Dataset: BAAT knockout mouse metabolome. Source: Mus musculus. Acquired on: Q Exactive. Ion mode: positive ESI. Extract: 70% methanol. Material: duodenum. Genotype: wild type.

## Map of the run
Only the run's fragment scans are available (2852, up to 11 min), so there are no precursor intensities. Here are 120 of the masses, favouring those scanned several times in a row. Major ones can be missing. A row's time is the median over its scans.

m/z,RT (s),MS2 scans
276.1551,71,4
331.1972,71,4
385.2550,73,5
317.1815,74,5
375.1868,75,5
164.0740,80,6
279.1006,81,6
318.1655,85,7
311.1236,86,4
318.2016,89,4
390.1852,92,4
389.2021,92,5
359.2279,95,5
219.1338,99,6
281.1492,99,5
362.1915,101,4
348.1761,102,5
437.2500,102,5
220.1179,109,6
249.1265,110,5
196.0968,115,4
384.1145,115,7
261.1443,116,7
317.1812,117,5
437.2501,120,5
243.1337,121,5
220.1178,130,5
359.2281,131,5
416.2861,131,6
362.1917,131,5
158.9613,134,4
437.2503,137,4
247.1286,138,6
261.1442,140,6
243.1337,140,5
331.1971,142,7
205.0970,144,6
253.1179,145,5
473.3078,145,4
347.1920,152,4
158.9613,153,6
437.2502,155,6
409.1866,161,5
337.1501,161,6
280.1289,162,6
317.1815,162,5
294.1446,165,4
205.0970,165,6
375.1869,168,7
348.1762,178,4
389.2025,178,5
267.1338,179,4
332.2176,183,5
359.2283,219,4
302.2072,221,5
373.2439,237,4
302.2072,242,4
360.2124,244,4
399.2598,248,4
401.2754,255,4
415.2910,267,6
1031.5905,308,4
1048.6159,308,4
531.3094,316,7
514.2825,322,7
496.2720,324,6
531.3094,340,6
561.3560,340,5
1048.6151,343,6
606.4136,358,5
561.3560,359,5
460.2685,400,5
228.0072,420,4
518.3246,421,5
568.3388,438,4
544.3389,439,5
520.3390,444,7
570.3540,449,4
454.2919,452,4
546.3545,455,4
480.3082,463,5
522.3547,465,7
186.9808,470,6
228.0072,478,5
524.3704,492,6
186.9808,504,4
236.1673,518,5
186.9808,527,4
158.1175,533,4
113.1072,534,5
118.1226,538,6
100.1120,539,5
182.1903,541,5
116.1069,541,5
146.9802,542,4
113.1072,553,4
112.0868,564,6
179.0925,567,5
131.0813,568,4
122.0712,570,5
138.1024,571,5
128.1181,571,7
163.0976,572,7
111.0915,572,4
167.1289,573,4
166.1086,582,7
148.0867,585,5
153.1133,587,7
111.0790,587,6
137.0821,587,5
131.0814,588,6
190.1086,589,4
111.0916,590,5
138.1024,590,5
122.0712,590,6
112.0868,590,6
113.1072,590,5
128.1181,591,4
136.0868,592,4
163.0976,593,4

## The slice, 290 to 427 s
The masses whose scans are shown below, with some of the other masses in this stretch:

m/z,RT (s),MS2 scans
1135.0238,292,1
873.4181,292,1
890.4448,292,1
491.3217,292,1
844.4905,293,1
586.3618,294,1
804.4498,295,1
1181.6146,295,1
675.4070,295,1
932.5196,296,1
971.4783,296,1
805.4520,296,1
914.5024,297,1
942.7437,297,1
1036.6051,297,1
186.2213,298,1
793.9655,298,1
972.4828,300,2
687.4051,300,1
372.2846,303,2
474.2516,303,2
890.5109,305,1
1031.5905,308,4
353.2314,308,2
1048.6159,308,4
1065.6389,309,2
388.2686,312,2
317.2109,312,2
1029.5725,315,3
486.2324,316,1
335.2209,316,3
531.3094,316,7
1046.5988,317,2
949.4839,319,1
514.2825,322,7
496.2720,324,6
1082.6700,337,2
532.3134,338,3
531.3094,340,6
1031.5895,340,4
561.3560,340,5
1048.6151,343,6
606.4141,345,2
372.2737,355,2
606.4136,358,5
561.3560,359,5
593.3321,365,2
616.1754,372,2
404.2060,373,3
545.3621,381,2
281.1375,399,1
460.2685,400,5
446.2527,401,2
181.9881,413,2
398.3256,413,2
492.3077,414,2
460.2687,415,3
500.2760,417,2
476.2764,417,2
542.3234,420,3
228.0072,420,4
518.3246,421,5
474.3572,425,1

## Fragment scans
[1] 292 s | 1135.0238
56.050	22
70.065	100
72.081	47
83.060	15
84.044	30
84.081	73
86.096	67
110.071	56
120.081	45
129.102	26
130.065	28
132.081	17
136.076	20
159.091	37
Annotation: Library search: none. No formula scored well. Fragments with one fitting formula: 159.091 C10H11N2+, 136.076 C8H10NO+, 132.081 C9H10N+, 130.065 C9H8N+, 129.102 C6H13N2O+, 120.081 C8H10N+, 110.071 C5H8N3+, 86.096 C5H12N+, 84.081 C5H10N+, 84.044 C4H6NO+, 83.060 C4H7N2+, 72.081 C4H10N+, 70.065 C4H8N+, 56.050 C3H6N+.

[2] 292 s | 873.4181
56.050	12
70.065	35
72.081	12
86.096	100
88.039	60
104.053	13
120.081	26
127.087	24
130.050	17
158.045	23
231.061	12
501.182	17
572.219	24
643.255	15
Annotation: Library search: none. No formula scored well. Fragments with one fitting formula: 158.045 C6H8NO4+, 130.050 C5H8NO3+, 127.087 C6H11N2O+, 120.081 C8H10N+, 88.039 C3H6NO2+, 86.096 C5H12N+, 72.081 C4H10N+, 70.065 C4H8N+, 56.050 C3H6N+.

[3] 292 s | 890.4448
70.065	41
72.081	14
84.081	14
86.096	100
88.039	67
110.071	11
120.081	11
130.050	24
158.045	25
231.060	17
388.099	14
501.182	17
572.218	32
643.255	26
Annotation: Best ion formula, uncertain: C37H64N9O16+.
Peak assignments:
- 70.065 C4H8N+
- 72.081 C4H10N+
- 84.081 C5H10N+
- 86.096 C5H12N+
- 88.039 C3H6NO2+
- 110.071 C5H8N3+
- 120.081 C8H10N+
- 130.050 C5H8NO3+
- 158.045 C6H8NO4+
- 231.060 C8H11N2O6+
- 643.255 C26H39N6O13+

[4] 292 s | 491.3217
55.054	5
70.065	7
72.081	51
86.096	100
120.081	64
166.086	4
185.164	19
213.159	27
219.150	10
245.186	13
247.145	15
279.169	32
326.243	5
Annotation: [M+H]+ of C26H42N4O5; a weak lead is CC(C)CC(N)C(=O)NC(CC(C)C)C(=O)NC(C(=O)NC(Cc1ccccc1)C(=O)O)C(C)C or something close to it. Likely class: Polypeptides.
Peak assignments:
- 55.054 C4H7+
- 70.065 C4H8N+
- 72.081 C4H10N+
- 86.096 C5H12N+
- 120.081 C8H10N+
- 166.086 C9H12NO2+
- 185.164 C10H21N2O+
- 213.159 C11H21N2O2+
- 245.186 C12H25N2O3+
- 247.145 C14H19N2O2+
- 279.169 C15H23N2O3+
- 326.243 C17H32N3O3+

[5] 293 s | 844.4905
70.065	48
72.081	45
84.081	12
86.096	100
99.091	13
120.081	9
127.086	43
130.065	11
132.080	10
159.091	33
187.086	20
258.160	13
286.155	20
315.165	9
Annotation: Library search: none. No formula scored well. Fragments with one fitting formula: 159.091 C10H11N2+, 132.080 C9H10N+, 130.065 C9H8N+, 127.086 C6H11N2O+, 120.081 C8H10N+, 99.091 C5H11N2+, 86.096 C5H12N+, 84.081 C5H10N+, 72.081 C4H10N+, 70.065 C4H8N+.

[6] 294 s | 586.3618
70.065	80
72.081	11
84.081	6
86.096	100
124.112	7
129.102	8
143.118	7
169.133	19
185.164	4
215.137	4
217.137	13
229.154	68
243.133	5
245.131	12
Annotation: C31H48N5O6+; most likely C31H47N5O6 as [M+H]+. No structure assigned.
Peak assignments:
- 70.065 C4H8N+
- 72.081 C4H10N+
- 84.081 C5H10N+
- 86.096 C5H12N+
- 124.112 C8H14N+
- 129.102 C6H13N2O+
- 143.118 C7H15N2O+
- 169.133 C9H17N2O+
- 185.164 C10H21N2O+
- 229.154 C11H21N2O3+
- 243.133 C11H19N2O4+

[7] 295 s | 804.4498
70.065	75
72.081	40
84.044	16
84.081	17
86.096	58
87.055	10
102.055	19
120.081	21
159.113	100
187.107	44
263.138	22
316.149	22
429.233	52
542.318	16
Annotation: Best ion formula, uncertain: C39H62N7O11+.
Peak assignments:
- 70.065 C4H8N+
- 72.081 C4H10N+
- 84.044 C4H6NO+
- 84.081 C5H10N+
- 86.096 C5H12N+
- 87.055 C3H7N2O+
- 102.055 C4H8NO2+
- 120.081 C8H10N+
- 159.113 C7H15N2O2+
- 187.107 C8H15N2O3+
- 263.138 C14H19N2O3+
- 316.149 C13H22N3O6+
- 542.318 C25H44N5O8+
Candidates for C39H61N7O11 [M+H]+, with the chance of each:
- 0.12 CCC(C)C(NC(=O)C(CCC(=O)O)NC(=O)C(NC(=O)C(N)CO)C(C)C)C(=O)NC(C(=O)N1CCCC1C(=O)NC(Cc1ccccc1)C(=O)O)C(C)CC (in silico)
- 0.88 something else

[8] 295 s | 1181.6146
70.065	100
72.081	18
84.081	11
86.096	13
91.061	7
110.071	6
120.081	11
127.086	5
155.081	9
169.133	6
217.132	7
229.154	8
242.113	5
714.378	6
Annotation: Best ion formula, uncertain: C56H85N12O16+. Likely class: Polypeptides.
Peak assignments:
- 70.065 C4H8N+
- 72.081 C4H10N+
- 84.081 C5H10N+
- 86.096 C5H12N+
- 110.071 C5H8N3+
- 120.081 C8H10N+
- 127.086 C6H11N2O+
- 155.081 C7H11N2O2+
- 169.133 C9H17N2O+
- 229.154 C11H21N2O3+
- 242.113 C10H16N3O4+

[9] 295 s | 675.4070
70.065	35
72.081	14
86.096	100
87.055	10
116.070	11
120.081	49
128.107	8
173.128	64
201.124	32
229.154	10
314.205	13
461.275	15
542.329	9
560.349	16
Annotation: Best ion formula, uncertain: C34H55N6O8+.
Peak assignments:
- 70.065 C4H8N+
- 72.081 C4H10N+
- 86.096 C5H12N+
- 87.055 C3H7N2O+
- 116.070 C5H10NO2+
- 120.081 C8H10N+
- 128.107 C7H14NO+
- 173.128 C8H17N2O2+
- 201.124 C9H17N2O3+
- 229.154 C11H21N2O3+
- 314.205 C13H26N6O3+•
- 461.275 C24H37N4O5+
Candidates for C34H54N6O8 [M+H]+, with the chance of each:
- 0.11 CCC(C)C(NC(=O)C(N)CO)C(=O)NC(CC(C)C)C(=O)NC(C(=O)NC(Cc1ccccc1)C(=O)N1CCCC1C(=O)O)C(C)C (in silico)
- 0.89 something else

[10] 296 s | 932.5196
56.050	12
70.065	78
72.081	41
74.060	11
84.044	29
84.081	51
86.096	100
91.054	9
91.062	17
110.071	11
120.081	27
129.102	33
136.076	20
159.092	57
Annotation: Best ion formula, uncertain: C46H78NO18+. Another ion of the same compound would help confirm this.
Peak assignments:
- 91.054 C7H7+

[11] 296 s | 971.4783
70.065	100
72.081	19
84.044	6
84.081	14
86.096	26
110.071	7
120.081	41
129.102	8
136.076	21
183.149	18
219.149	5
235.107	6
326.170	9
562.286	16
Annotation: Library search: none. No formula scored well. Fragments with one fitting formula: 136.076 C8H10NO+, 129.102 C6H13N2O+, 120.081 C8H10N+, 110.071 C5H8N3+, 86.096 C5H12N+, 84.081 C5H10N+, 84.044 C4H6NO+, 72.081 C4H10N+, 70.065 C4H8N+.

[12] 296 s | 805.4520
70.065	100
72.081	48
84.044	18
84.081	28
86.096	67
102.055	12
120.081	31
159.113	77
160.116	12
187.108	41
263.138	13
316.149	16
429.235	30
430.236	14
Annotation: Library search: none. No formula scored well. Fragments with one fitting formula: 159.113 C7H15N2O2+, 120.081 C8H10N+, 102.055 C4H8NO2+, 86.096 C5H12N+, 84.081 C5H10N+, 84.044 C4H6NO+, 72.081 C4H10N+, 70.065 C4H8N+.

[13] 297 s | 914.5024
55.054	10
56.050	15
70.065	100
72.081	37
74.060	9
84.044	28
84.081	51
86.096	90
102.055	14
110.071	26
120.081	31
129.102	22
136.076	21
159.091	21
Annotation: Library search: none. No formula scored well. Fragments with one fitting formula: 159.091 C10H11N2+, 136.076 C8H10NO+, 129.102 C6H13N2O+, 120.081 C8H10N+, 110.071 C5H8N3+, 102.055 C4H8NO2+, 86.096 C5H12N+, 84.081 C5H10N+, 84.044 C4H6NO+, 74.060 C3H8NO+, 72.081 C4H10N+, 70.065 C4H8N+, 56.050 C3H6N+, 55.054 C4H7+.

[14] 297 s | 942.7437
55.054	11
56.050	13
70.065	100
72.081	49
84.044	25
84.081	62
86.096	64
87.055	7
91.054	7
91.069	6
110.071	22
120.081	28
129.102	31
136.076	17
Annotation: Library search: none. No formula scored well. Fragments with one fitting formula: 136.076 C8H10NO+, 129.102 C6H13N2O+, 120.081 C8H10N+, 110.071 C5H8N3+, 91.054 C7H7+, 87.055 C3H7N2O+, 86.096 C5H12N+, 84.081 C5H10N+, 84.044 C4H6NO+, 72.081 C4H10N+, 70.065 C4H8N+, 56.050 C3H6N+, 55.054 C4H7+.

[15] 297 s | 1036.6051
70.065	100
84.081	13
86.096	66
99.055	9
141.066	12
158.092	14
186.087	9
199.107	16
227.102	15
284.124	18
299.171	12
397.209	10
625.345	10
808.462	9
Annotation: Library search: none. No formula scored well. Fragments with one fitting formula: 158.092 C6H12N3O2+, 141.066 C6H9N2O2+, 99.055 C4H7N2O+, 86.096 C5H12N+, 84.081 C5H10N+, 70.065 C4H8N+.

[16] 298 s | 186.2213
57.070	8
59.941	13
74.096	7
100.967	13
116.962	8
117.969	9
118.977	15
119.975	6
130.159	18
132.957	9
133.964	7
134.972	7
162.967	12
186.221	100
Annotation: Composition C12H28N+; not identified further.

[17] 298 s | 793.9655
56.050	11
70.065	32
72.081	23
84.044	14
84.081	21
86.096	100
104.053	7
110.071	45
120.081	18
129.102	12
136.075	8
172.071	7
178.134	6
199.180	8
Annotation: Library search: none. No formula scored well. Fragments with one fitting formula: 172.071 C6H10N3O3+, 136.075 C8H10NO+, 129.102 C6H13N2O+, 120.081 C8H10N+, 110.071 C5H8N3+, 86.096 C5H12N+, 84.081 C5H10N+, 84.044 C4H6NO+, 72.081 C4H10N+, 70.065 C4H8N+, 56.050 C3H6N+.

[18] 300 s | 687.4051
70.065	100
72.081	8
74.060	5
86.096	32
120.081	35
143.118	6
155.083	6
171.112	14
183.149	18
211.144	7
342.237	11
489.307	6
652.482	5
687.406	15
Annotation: Best ion formula, uncertain: C33H56N6NaO8+. Another ion of the same compound would help confirm this.
Peak assignments:
- 70.065 C4H8N+
- 72.081 C4H10N+
- 74.060 C3H8NO+
- 86.096 C5H12N+
- 120.081 C8H10N+
- 143.118 C7H15N2O+
- 171.112 C8H15N2O2+
- 183.149 C10H19N2O+
- 211.144 C11H19N2O2+
- 687.406 C33H56N6NaO8+ precursor

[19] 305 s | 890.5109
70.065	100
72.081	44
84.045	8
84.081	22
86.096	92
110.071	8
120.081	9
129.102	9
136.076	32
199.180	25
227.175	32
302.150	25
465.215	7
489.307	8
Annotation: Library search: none. No formula scored well. Fragments with one fitting formula: 136.076 C8H10NO+, 129.102 C6H13N2O+, 120.081 C8H10N+, 110.071 C5H8N3+, 86.096 C5H12N+, 84.081 C5H10N+, 84.045 C4H6NO+, 72.081 C4H10N+, 70.065 C4H8N+.

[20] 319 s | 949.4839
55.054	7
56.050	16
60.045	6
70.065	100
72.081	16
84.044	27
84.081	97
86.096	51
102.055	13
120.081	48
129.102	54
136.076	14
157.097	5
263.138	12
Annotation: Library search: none. No formula scored well. Fragments with one fitting formula: 157.097 C7H13N2O2+, 136.076 C8H10NO+, 129.102 C6H13N2O+, 120.081 C8H10N+, 102.055 C4H8NO2+, 86.096 C5H12N+, 84.081 C5H10N+, 84.044 C4H6NO+, 72.081 C4H10N+, 70.065 C4H8N+, 60.045 C2H6NO+, 56.050 C3H6N+, 55.054 C4H7+.

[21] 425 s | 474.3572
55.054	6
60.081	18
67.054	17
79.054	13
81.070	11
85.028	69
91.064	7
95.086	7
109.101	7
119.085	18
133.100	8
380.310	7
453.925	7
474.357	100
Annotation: Composition C29H48NO4+; not identified further. Likely class: Fatty Acyls.
Peak assignments:
- 55.054 C4H7+
- 60.081 C3H10N+
- 67.054 C5H7+
- 79.054 C6H7+
- 81.070 C6H9+
- 85.028 C4H5O2+
- 95.086 C7H11+
- 109.101 C8H13+
- 119.085 C9H11+
- 133.100 C10H13+
- 474.357 C29H48NO4+ precursor

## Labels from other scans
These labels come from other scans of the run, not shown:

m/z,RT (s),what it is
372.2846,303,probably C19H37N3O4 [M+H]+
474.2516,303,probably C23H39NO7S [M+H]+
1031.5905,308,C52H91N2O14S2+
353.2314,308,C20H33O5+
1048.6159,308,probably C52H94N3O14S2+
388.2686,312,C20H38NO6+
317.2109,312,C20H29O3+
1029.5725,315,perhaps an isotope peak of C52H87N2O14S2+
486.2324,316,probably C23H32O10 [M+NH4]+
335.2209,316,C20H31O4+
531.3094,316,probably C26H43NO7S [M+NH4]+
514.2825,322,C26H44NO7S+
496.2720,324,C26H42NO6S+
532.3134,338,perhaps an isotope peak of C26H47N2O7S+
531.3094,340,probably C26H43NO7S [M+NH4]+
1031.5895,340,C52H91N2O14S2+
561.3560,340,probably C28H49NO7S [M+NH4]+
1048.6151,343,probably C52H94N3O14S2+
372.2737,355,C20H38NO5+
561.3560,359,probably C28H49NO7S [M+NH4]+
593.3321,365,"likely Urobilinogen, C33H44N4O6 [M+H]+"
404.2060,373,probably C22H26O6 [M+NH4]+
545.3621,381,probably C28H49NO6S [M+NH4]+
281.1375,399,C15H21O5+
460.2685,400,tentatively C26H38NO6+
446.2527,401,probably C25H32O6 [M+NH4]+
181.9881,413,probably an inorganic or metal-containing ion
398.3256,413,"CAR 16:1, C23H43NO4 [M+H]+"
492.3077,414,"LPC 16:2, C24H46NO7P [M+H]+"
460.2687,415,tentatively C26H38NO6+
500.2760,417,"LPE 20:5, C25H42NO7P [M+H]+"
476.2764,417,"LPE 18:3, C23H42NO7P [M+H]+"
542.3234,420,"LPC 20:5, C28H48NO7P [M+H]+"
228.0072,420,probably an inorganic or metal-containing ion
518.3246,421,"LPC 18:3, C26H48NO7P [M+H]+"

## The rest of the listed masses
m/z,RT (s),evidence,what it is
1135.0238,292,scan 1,not assigned
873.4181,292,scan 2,not assigned
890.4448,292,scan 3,tentatively C37H64N9O16+
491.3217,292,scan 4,"tentatively CC(C)CC(N)C(=O)NC(CC(C)C)C(=O)NC(C(=O)NC(Cc1ccccc1)C(=O)O)C(C)C or an isomer, C26H42N4O5 [M+H]+"
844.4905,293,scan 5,not assigned
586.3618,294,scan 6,probably C31H47N5O6 [M+H]+
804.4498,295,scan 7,tentatively C39H62N7O11+
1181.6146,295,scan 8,tentatively C56H85N12O16+
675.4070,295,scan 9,tentatively C34H55N6O8+
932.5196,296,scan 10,tentatively C46H78NO18+
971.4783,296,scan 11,not assigned
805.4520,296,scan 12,not assigned
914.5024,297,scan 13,not assigned
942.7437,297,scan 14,not assigned
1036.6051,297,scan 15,not assigned
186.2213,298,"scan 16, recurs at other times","probably C12H28N+ (perhaps background, or a peak's tail)"
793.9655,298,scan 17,not assigned
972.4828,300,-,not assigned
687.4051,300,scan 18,tentatively C33H56N6NaO8+
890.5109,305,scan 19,not assigned
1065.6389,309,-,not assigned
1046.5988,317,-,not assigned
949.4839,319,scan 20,not assigned
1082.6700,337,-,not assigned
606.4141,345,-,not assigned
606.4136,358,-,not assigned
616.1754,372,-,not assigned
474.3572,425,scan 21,C29H48NO4+